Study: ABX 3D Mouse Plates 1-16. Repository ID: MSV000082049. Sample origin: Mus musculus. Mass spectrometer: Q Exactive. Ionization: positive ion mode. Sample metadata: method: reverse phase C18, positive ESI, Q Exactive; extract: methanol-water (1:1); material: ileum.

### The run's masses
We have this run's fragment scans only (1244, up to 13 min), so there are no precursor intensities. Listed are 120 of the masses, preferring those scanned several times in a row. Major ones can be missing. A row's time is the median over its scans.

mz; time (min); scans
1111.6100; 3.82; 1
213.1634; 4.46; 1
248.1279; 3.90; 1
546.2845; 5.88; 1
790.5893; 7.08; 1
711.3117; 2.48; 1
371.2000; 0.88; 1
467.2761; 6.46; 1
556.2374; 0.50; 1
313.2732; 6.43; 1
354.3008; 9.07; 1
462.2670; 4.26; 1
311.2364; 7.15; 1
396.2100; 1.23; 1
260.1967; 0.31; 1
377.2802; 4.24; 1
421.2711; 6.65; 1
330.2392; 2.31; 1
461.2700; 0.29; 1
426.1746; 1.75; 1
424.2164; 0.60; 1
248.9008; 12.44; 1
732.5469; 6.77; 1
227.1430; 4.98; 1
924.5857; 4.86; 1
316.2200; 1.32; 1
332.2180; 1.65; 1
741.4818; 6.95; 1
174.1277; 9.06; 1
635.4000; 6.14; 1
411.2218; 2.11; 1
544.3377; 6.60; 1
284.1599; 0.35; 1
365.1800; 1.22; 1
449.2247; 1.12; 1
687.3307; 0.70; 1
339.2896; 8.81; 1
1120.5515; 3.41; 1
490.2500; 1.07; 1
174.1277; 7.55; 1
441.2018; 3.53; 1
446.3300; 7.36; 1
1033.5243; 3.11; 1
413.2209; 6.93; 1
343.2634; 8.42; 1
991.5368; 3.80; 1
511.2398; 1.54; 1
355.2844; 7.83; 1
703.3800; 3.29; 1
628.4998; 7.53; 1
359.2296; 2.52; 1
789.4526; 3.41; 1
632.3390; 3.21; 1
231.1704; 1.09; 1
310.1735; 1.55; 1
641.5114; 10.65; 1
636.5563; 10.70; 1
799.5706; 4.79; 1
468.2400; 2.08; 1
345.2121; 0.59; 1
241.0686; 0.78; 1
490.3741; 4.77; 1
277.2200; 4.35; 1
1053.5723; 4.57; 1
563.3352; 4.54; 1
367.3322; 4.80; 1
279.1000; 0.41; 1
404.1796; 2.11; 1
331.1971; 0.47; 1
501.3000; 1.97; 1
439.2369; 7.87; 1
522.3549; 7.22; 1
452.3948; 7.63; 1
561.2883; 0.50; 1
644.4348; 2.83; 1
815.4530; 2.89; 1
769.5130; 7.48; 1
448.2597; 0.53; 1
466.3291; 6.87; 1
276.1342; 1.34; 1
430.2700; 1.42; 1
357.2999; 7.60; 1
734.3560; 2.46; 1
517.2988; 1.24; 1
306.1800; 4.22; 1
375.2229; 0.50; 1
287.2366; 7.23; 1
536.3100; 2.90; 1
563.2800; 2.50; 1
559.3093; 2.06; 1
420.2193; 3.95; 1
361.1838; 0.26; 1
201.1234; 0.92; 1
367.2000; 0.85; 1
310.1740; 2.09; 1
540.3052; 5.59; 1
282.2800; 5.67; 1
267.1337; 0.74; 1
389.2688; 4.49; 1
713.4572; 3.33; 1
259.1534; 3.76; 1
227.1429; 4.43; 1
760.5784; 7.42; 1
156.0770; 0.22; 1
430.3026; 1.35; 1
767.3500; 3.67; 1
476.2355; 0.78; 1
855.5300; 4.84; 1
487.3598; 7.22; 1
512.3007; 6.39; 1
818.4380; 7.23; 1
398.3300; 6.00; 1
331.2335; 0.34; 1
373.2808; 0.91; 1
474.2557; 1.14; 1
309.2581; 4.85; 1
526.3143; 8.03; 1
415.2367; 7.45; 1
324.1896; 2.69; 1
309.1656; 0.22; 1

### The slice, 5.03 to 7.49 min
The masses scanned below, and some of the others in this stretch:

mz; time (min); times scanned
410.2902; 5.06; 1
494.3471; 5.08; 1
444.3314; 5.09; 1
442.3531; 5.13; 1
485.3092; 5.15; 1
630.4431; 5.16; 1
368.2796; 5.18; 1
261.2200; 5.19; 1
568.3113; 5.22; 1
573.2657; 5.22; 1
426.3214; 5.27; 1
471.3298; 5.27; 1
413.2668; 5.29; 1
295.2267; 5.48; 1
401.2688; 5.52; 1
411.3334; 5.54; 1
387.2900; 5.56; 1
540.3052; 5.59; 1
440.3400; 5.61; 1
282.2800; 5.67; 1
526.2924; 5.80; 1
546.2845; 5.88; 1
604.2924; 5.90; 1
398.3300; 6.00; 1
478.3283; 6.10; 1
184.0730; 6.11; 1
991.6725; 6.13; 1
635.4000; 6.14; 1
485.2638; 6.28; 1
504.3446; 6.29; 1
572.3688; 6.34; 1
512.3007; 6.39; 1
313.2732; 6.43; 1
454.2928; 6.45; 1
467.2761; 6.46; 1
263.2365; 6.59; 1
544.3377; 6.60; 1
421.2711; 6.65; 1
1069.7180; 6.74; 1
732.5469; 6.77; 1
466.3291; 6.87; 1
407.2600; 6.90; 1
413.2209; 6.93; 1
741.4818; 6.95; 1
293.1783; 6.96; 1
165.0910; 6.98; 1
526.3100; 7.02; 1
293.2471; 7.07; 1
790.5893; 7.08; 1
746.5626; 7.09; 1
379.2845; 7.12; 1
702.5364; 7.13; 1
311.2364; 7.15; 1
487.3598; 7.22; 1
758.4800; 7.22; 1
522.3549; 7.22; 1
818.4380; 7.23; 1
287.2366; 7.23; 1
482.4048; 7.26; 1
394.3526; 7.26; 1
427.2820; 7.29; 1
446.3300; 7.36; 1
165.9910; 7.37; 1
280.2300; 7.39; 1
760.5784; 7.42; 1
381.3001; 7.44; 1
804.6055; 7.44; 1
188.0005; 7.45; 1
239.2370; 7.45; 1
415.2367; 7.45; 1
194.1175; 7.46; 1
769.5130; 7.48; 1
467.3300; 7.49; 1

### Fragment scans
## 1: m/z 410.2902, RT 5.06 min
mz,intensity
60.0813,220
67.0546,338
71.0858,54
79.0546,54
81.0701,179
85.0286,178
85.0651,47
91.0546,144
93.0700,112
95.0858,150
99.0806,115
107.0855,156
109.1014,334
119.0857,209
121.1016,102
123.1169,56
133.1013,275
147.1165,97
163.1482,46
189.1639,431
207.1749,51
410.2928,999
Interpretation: Lipid: CAR 16:3;O (C23H39NO5, [M+H]+).
Peaks: 60.0813 C3H10N+ | 67.0546 C5H7+ | 71.0858 C5H11+ | 79.0546 C6H7+ | 81.0701 C6H9+ | 85.0286 C4H5O2+ | 85.0651 C5H9O+ | 91.0546 C7H7+ | 93.0700 C7H9+ | 95.0858 C7H11+ | 99.0806 C6H11O+ | 107.0855 C8H11+ | 109.1014 C8H13+ | 119.0857 C9H11+ | 121.1016 C9H13+ | 123.1169 C9H15+ | 133.1013 C10H13+ | 147.1165 C11H15+ | 163.1482 C12H19+ | 189.1639 C14H21+ | 207.1749 C14H23O+ | 410.2928 C23H40NO5+ precursor

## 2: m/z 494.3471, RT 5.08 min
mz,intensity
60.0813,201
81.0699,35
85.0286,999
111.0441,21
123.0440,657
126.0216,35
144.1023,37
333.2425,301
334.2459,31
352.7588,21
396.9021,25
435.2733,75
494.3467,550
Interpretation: CAR 21:4;O2, C28H47NO6, [M+H]+; acylcarnitine by its class-specific fragments.
Peaks: 60.0813 C3H10N+ | 85.0286 C4H5O2+ | 123.0440 C7H7O2+ | 333.2425 C21H33O3+ | 435.2733 C25H39O6+ | 494.3467 C28H48NO6+ precursor

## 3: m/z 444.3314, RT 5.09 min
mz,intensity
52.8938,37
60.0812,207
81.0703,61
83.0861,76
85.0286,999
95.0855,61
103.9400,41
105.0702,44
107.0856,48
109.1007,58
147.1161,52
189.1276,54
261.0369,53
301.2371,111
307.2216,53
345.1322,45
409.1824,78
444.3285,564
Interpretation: Level 3: CAR 17:1;O2 | C24H45NO6 | [M+H]+.
Peaks: 60.0812 C3H10N+ | 81.0703 C6H9+ | 83.0861 C6H11+ | 85.0286 C4H5O2+ | 95.0855 C7H11+ | 105.0702 C8H9+ | 107.0856 C8H11+ | 109.1007 C8H13+ | 147.1161 C11H15+ | 189.1276 C13H17O+ | 301.2371 C17H33O4+ | 444.3285 C24H46NO6+ precursor

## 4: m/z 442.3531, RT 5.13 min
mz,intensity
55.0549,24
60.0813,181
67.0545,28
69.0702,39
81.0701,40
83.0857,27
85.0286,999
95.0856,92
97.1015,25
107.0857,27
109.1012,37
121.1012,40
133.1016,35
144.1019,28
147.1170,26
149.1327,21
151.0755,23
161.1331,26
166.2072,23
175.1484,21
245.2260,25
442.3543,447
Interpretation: [M+H]+ of CAR 18:1;O, C25H47NO5 (rule-based lipid annotation).
Peaks: 60.0813 C3H10N+ | 81.0701 C6H9+ | 85.0286 C4H5O2+ | 95.0856 C7H11+ | 121.1012 C9H13+ | 442.3543 C25H48NO5+ precursor

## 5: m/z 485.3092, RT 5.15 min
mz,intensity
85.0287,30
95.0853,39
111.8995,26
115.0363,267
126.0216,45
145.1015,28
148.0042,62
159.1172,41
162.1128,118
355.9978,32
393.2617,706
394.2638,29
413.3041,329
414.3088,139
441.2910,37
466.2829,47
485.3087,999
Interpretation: The ion is C24H46NaO8+. Confidence 0.91.
Peaks: 85.0287 C4H5O2+ | 95.0853 C7H11+ | 115.0363 C3H8NaO3+ | 145.1015 C11H13+ | 159.1172 C12H15+ | 393.2617 C21H38NaO5+ | 485.3087 C24H46NaO8+ precursor

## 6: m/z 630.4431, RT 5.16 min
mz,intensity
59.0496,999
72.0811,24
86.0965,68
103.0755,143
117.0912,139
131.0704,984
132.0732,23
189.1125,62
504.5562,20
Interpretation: Ion C30H64NO12+, likely [M+NH4]+ of C30H60O12; structure open. Confidence 0.95.
Candidates for C30H60O12 [M+NH4]+, with the chance of each: CC(O)COC(C)COC(C)COC(C)COC(C)COC(C)COC(C)COC(C)COC(C)COC(C)C(=O)O (in silico) (11%) | CC(O)COC(C)COC(C)COC(C)COC(C)COC(C)COC(C)COC(C)COC(C)COCCC(=O)O (4%) | something else (85%)
Peaks: 59.0496 C3H7O+ | 103.0755 C5H11O2+ | 117.0912 C6H13O2+ | 131.0704 C6H11O3+ | 189.1125 C9H17O4+

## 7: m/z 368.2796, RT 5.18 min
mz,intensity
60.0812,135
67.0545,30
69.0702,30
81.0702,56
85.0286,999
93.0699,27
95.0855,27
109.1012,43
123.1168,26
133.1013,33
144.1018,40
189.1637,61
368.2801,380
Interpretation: The ion is C21H38NO4+. Confidence 1.00. Likely class: Fatty Acyls.
Peaks: 60.0812 C3H10N+ | 81.0702 C6H9+ | 85.0286 C4H5O2+ | 109.1012 C8H13+ | 189.1637 C14H21+ | 368.2801 C21H38NO4+ precursor

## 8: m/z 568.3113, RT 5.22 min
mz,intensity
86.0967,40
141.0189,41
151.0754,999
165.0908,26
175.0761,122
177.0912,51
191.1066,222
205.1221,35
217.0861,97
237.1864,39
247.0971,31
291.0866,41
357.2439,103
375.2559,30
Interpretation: Ion C29H46NO10+, likely [M+NH4]+ of C29H42O10; structure open. Confidence 0.99.
Peaks: 141.0189 C6H5O4+ | 151.0754 C9H11O2+ | 175.0761 C11H11O2+ | 177.0912 C11H13O2+ | 191.1066 C12H15O2+ | 217.0861 C13H13O3+ | 291.0866 C15H15O6+ | 357.2439 C23H33O3+

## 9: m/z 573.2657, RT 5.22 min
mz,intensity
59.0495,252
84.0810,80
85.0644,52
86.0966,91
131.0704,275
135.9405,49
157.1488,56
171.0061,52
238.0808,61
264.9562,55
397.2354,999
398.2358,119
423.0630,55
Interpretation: Elutes with scan 8, and the two masses fit one molecule, C29H42O10, as [M+NH4]+ there and [M+Na]+ here. That would make the ion C29H42NaO10+.
Peaks: 59.0495 C3H7O+ | 85.0644 C5H9O+ | 131.0704 C6H11O3+ | 397.2354 C23H34NaO4+

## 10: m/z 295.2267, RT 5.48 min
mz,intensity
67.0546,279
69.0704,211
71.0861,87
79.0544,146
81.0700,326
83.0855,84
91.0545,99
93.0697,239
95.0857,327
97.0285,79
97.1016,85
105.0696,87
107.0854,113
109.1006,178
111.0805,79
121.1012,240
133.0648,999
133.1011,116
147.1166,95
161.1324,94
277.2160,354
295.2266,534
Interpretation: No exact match. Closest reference: FA 18:2 ([M+H]+ 281.2475), shifted by +13.9793 (+O -H2). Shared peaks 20, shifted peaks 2. Likely C18H30O3, observed as [M+H]+. The link is tentative.
Peaks: 67.0546 C5H7+ | 69.0704 C5H9+ | 71.0861 C5H11+ | 79.0544 C6H7+ | 81.0700 C6H9+ | 83.0855 C6H11+ | 91.0545 C7H7+ | 93.0697 C7H9+ | 95.0857 C7H11+ | 97.0285 C5H5O2+ | 97.1016 C7H13+ | 105.0696 C8H9+ | 107.0854 C8H11+ | 109.1006 C8H13+ | 111.0805 C7H11O+ | 121.1012 C9H13+ | 133.0648 C9H9O+ | 133.1011 C10H13+ | 147.1166 C11H15+ | 161.1324 C12H17+ | 295.2266 C18H31O3+ precursor

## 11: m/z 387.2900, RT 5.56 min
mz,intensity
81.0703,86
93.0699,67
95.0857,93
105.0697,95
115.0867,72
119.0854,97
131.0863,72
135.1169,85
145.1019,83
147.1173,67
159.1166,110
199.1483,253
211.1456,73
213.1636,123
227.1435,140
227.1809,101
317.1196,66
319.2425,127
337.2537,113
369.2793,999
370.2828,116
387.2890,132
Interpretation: Best structure, with high confidence: Cholic Acid, Methyl Ester, COC(=O)CCC(C)C1CCC2C3C(O)CC4CC(O)CCC4(C)C3CC(O)C12C (C25H42O5, [M+H-2H2O]+). Confidence 0.90.
Candidates for C25H42O5 [M+H-2H2O]+, with the chance of each: Cholic Acid, Methyl Ester, COC(=O)CCC(C)C1CCC2C3C(O)CC4CC(O)CCC4(C)C3CC(O)C12C (90%) | something else (10%)
Peaks: 81.0703 C6H9+ | 93.0699 C7H9+ | 95.0857 C7H11+ | 105.0697 C8H9+ | 119.0854 C9H11+ | 131.0863 C10H11+ | 135.1169 C10H15+ | 145.1019 C11H13+ | 147.1173 C11H15+ | 159.1166 C12H15+ | 199.1483 C15H19+ | 213.1636 C16H21+ | 227.1435 C16H19O+ | 319.2425 C24H31+ | 337.2537 C24H33O+ | 369.2793 C25H37O2+ | 387.2890 C25H39O3+ precursor

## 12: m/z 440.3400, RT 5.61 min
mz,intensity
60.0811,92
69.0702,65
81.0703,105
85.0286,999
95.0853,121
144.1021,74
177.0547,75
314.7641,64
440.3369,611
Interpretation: The ion is C25H46NO5+. Confidence 1.00.
Peaks: 60.0811 C3H10N+ | 69.0702 C5H9+ | 81.0703 C6H9+ | 85.0286 C4H5O2+ | 95.0853 C7H11+ | 144.1021 C7H14NO2+ | 177.0547 C10H9O3+ | 440.3369 C25H46NO5+ precursor

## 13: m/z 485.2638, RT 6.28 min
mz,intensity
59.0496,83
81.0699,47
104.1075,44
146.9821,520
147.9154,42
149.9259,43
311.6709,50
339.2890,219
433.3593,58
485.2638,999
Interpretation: The ion is C23H43NaO7P+. This ion alone may not settle the call. Confidence 0.96.
Peaks: 59.0496 C3H7O+ | 81.0699 C6H9+ | 146.9821 C2H5NaO4P+ | 339.2890 C21H39O3+ | 485.2638 C23H43NaO7P+ precursor

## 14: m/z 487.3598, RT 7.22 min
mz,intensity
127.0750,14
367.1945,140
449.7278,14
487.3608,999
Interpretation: The ion is C25H52NaO7+. This ion alone may not settle the call.

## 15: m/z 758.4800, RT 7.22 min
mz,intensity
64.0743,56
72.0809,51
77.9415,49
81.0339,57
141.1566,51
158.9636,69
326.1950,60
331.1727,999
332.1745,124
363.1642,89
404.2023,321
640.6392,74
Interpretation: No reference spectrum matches. No formula scored well. Low-mass fragments fit 81.0339 C5H5O+, 72.0809 C4H10N+.

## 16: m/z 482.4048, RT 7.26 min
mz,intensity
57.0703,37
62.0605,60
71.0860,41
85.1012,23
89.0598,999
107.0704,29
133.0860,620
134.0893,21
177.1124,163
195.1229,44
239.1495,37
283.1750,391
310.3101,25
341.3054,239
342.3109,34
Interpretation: Ion C25H56NO7+, likely [M+NH4]+ of C25H52O7; structure open. Confidence 0.87.
Candidates for C25H52O7 [M+NH4]+, with the chance of each: CCCCCCCCCCCCCOCCOCCOCCOCCOCCOCCO (27%) | CCCCCCCCCCCC(C)OCCOCCOCCOCCOCCOCCO (in silico) (8%) | something else (65%)
Peaks: 71.0860 C5H11+ | 195.1229 C8H19O5+ | 283.1750 C12H27O7+

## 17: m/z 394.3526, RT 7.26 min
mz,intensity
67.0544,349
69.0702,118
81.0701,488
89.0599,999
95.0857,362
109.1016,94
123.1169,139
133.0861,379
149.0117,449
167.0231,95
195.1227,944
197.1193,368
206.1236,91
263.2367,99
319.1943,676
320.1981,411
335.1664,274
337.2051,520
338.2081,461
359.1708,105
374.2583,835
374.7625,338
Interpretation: The ion is C21H48NO5+. This scan alone may not settle the call.

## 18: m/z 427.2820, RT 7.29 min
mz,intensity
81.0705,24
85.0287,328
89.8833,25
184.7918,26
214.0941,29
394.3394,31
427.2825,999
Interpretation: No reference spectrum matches. No formula scored well. Low-mass fragments fit 85.0287 C4H5O2+, 81.0705 C6H9+.

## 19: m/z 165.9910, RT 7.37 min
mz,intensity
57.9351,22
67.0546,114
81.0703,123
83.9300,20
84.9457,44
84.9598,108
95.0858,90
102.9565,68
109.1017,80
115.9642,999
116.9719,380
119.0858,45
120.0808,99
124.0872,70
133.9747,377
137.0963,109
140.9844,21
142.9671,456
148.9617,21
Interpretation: Likely inorganic or metal-containing ion. Confidence 0.80.

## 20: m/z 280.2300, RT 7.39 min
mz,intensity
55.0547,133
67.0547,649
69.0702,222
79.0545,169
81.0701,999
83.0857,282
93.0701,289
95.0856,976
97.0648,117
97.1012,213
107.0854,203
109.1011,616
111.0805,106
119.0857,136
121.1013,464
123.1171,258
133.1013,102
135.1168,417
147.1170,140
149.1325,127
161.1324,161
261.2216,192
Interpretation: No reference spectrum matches. No formula scored well. Low-mass fragments fit 79.0545 C6H7+, 69.0702 C5H9+, 67.0547 C5H7+, 55.0547 C4H7+.

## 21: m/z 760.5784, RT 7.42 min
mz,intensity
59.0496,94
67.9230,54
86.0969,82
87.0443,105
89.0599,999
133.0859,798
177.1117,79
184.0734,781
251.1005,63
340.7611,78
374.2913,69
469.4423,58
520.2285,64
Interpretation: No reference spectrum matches. No formula scored well. Low-mass fragments fit 133.0859 C6H13O3+, 89.0599 C4H9O2+, 87.0443 C4H7O2+, 86.0969 C5H12N+, 59.0496 C3H7O+.

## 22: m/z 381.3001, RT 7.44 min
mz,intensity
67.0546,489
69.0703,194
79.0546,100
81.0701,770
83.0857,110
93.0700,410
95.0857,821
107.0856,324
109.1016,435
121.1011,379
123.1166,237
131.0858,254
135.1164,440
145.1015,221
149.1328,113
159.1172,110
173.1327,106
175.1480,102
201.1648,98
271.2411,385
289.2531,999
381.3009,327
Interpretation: Ion C23H41O4+, likely [M+H]+ of C23H40O4; structure open. Confidence 0.97.
Peaks: 67.0546 C5H7+ | 69.0703 C5H9+ | 79.0546 C6H7+ | 81.0701 C6H9+ | 83.0857 C6H11+ | 93.0700 C7H9+ | 95.0857 C7H11+ | 107.0856 C8H11+ | 109.1016 C8H13+ | 121.1011 C9H13+ | 123.1166 C9H15+ | 131.0858 C10H11+ | 135.1164 C10H15+ | 145.1015 C11H13+ | 149.1328 C11H17+ | 159.1172 C12H15+ | 173.1327 C13H17+ | 175.1480 C13H19+ | 201.1648 C15H21+ | 271.2411 C20H31+ | 289.2531 C20H33O+ | 381.3009 C23H41O4+ precursor

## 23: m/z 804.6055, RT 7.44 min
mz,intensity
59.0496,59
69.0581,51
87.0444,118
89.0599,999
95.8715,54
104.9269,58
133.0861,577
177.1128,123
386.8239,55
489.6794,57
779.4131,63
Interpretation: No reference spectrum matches. No formula scored well. Low-mass fragments fit 133.0861 C6H13O3+, 89.0599 C4H9O2+, 87.0444 C4H7O2+, 59.0496 C3H7O+.

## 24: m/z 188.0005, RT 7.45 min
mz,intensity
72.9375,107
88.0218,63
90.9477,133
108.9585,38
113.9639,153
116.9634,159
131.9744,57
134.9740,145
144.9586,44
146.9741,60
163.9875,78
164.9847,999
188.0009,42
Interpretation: Likely inorganic or metal-containing ion. Confidence 0.80.

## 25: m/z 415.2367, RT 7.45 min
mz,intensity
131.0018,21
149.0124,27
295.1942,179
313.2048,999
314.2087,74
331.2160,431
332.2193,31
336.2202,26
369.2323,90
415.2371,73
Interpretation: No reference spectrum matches. Formula candidates: C19H35N4O4S+ 0.47.

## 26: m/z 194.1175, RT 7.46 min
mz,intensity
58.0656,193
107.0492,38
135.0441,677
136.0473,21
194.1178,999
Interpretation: Tentatively (4-carboxyphenyl)methyl-trimethylazanium, C[N+](C)(C)Cc1ccc(C(=O)O)cc1 (C11H16NO2, [M]+). Confidence 0.58.
Candidates for C11H16NO2 [M]+, with the chance of each: (4-carboxyphenyl)methyl-trimethylazanium, C[N+](C)(C)Cc1ccc(C(=O)O)cc1 (58%) | (3-carboxyphenyl)methyl-trimethylazanium, C[N+](C)(C)Cc1cccc(C(=O)O)c1 (6%) | something else (36%)
Peaks: 58.0656 C3H8N+ | 107.0492 C7H7O+ | 135.0441 C8H7O2+ | 194.1178 C11H16NO2+ precursor

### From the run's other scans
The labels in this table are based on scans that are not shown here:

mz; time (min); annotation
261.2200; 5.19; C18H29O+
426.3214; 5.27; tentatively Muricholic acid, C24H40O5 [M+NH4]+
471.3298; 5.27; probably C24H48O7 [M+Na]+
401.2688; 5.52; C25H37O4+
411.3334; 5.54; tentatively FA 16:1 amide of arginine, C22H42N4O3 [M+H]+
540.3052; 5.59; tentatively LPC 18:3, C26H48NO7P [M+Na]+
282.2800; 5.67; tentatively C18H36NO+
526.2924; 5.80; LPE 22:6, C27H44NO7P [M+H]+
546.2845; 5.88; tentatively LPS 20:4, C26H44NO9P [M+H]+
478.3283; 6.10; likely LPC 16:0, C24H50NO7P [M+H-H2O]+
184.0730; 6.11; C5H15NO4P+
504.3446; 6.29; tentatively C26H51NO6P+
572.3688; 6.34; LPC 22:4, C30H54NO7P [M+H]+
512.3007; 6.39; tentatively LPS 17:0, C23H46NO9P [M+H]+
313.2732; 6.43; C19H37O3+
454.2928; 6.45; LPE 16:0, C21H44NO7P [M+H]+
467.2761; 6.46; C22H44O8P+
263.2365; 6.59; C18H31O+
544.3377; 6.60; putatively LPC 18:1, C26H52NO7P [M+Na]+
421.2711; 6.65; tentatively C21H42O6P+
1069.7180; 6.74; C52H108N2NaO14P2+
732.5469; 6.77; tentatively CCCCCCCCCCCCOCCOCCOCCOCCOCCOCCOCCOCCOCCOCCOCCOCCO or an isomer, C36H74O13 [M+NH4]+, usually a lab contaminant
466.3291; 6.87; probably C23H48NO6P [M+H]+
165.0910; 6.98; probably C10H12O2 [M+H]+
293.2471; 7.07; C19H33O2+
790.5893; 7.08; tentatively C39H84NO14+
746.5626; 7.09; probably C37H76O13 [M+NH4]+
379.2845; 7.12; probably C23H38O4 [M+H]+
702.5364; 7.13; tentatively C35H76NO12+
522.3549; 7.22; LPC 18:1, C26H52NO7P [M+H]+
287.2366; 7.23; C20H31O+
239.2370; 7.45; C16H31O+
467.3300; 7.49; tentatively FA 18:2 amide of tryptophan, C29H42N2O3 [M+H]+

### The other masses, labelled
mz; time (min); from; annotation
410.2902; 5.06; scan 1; CAR 16:3;O, C23H39NO5 [M+H]+
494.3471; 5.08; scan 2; CAR 21:4;O2, C28H47NO6 [M+H]+
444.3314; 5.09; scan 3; CAR 17:1;O2, C24H45NO6 [M+H]+
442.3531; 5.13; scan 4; CAR 18:1;O, C25H47NO5 [M+H]+
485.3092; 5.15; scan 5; C24H46NaO8+
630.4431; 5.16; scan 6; probably C30H60O12 [M+NH4]+
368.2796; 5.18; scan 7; C21H38NO4+
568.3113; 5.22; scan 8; probably C29H42O10 [M+NH4]+
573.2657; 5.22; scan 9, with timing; probably [M+Na]+ of the molecule that gives 568.3113 (C29H42O10)
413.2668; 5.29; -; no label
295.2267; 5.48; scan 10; probably C18H30O3 [M+H]+
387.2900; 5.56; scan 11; Cholic Acid, Methyl Ester, C25H42O5 [M+H-2H2O]+
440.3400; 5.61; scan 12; C25H46NO5+
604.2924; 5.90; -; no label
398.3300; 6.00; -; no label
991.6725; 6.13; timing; probably [2M+H]+ of the molecule that gives 478.3283 (likely LPC 16:0)
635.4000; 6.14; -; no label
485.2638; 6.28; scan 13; probably C23H43NaO7P+
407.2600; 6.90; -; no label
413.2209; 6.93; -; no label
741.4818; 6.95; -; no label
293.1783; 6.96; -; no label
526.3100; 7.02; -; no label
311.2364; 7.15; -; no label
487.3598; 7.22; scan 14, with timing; probably [M+Na]+ of the molecule that gives 482.4048 (C25H52O7), in a PEG-type series, so probably a contaminant
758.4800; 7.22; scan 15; no label
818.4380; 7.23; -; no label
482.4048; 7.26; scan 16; probably C25H52O7 [M+NH4]+, in a PEG-type series, so probably a contaminant
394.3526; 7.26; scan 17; probably C21H48NO5+, in a PEG-type series, so probably a contaminant
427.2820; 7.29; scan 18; no label
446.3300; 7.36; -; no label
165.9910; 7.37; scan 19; probably an inorganic or metal-containing ion
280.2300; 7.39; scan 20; no label
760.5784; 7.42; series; probably a PEG-type polymer or detergent, in a series 44.026 Da apart in neutral mass
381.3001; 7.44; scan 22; probably C23H40O4 [M+H]+
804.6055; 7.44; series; probably a PEG-type polymer or detergent, in a series 44.026 Da apart in neutral mass
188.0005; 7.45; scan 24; probably an inorganic or metal-containing ion
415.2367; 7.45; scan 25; no label
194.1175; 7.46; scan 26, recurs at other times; tentatively (4-carboxyphenyl)methyl-trimethylazanium, C11H16NO2 [M]+, usually a lab contaminant (perhaps background, or a peak's tail)
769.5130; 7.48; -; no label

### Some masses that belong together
- At 5.22 min, 2 masses probably come from one molecule, C29H42O10: 568.3113 [M+NH4]+ and 573.2657 [M+Na]+.
- At 6.10 min, 2 masses probably come from one molecule, likely LPC 16:0 (C24H50NO7P): 478.3283 [M+H-H2O]+ and 991.6725 [2M+H]+.
- At 7.26 min, 2 masses probably come from one molecule, C25H52O7, in a PEG-type series, so probably a contaminant: 482.4048 [M+NH4]+ and 487.3598 [M+Na]+.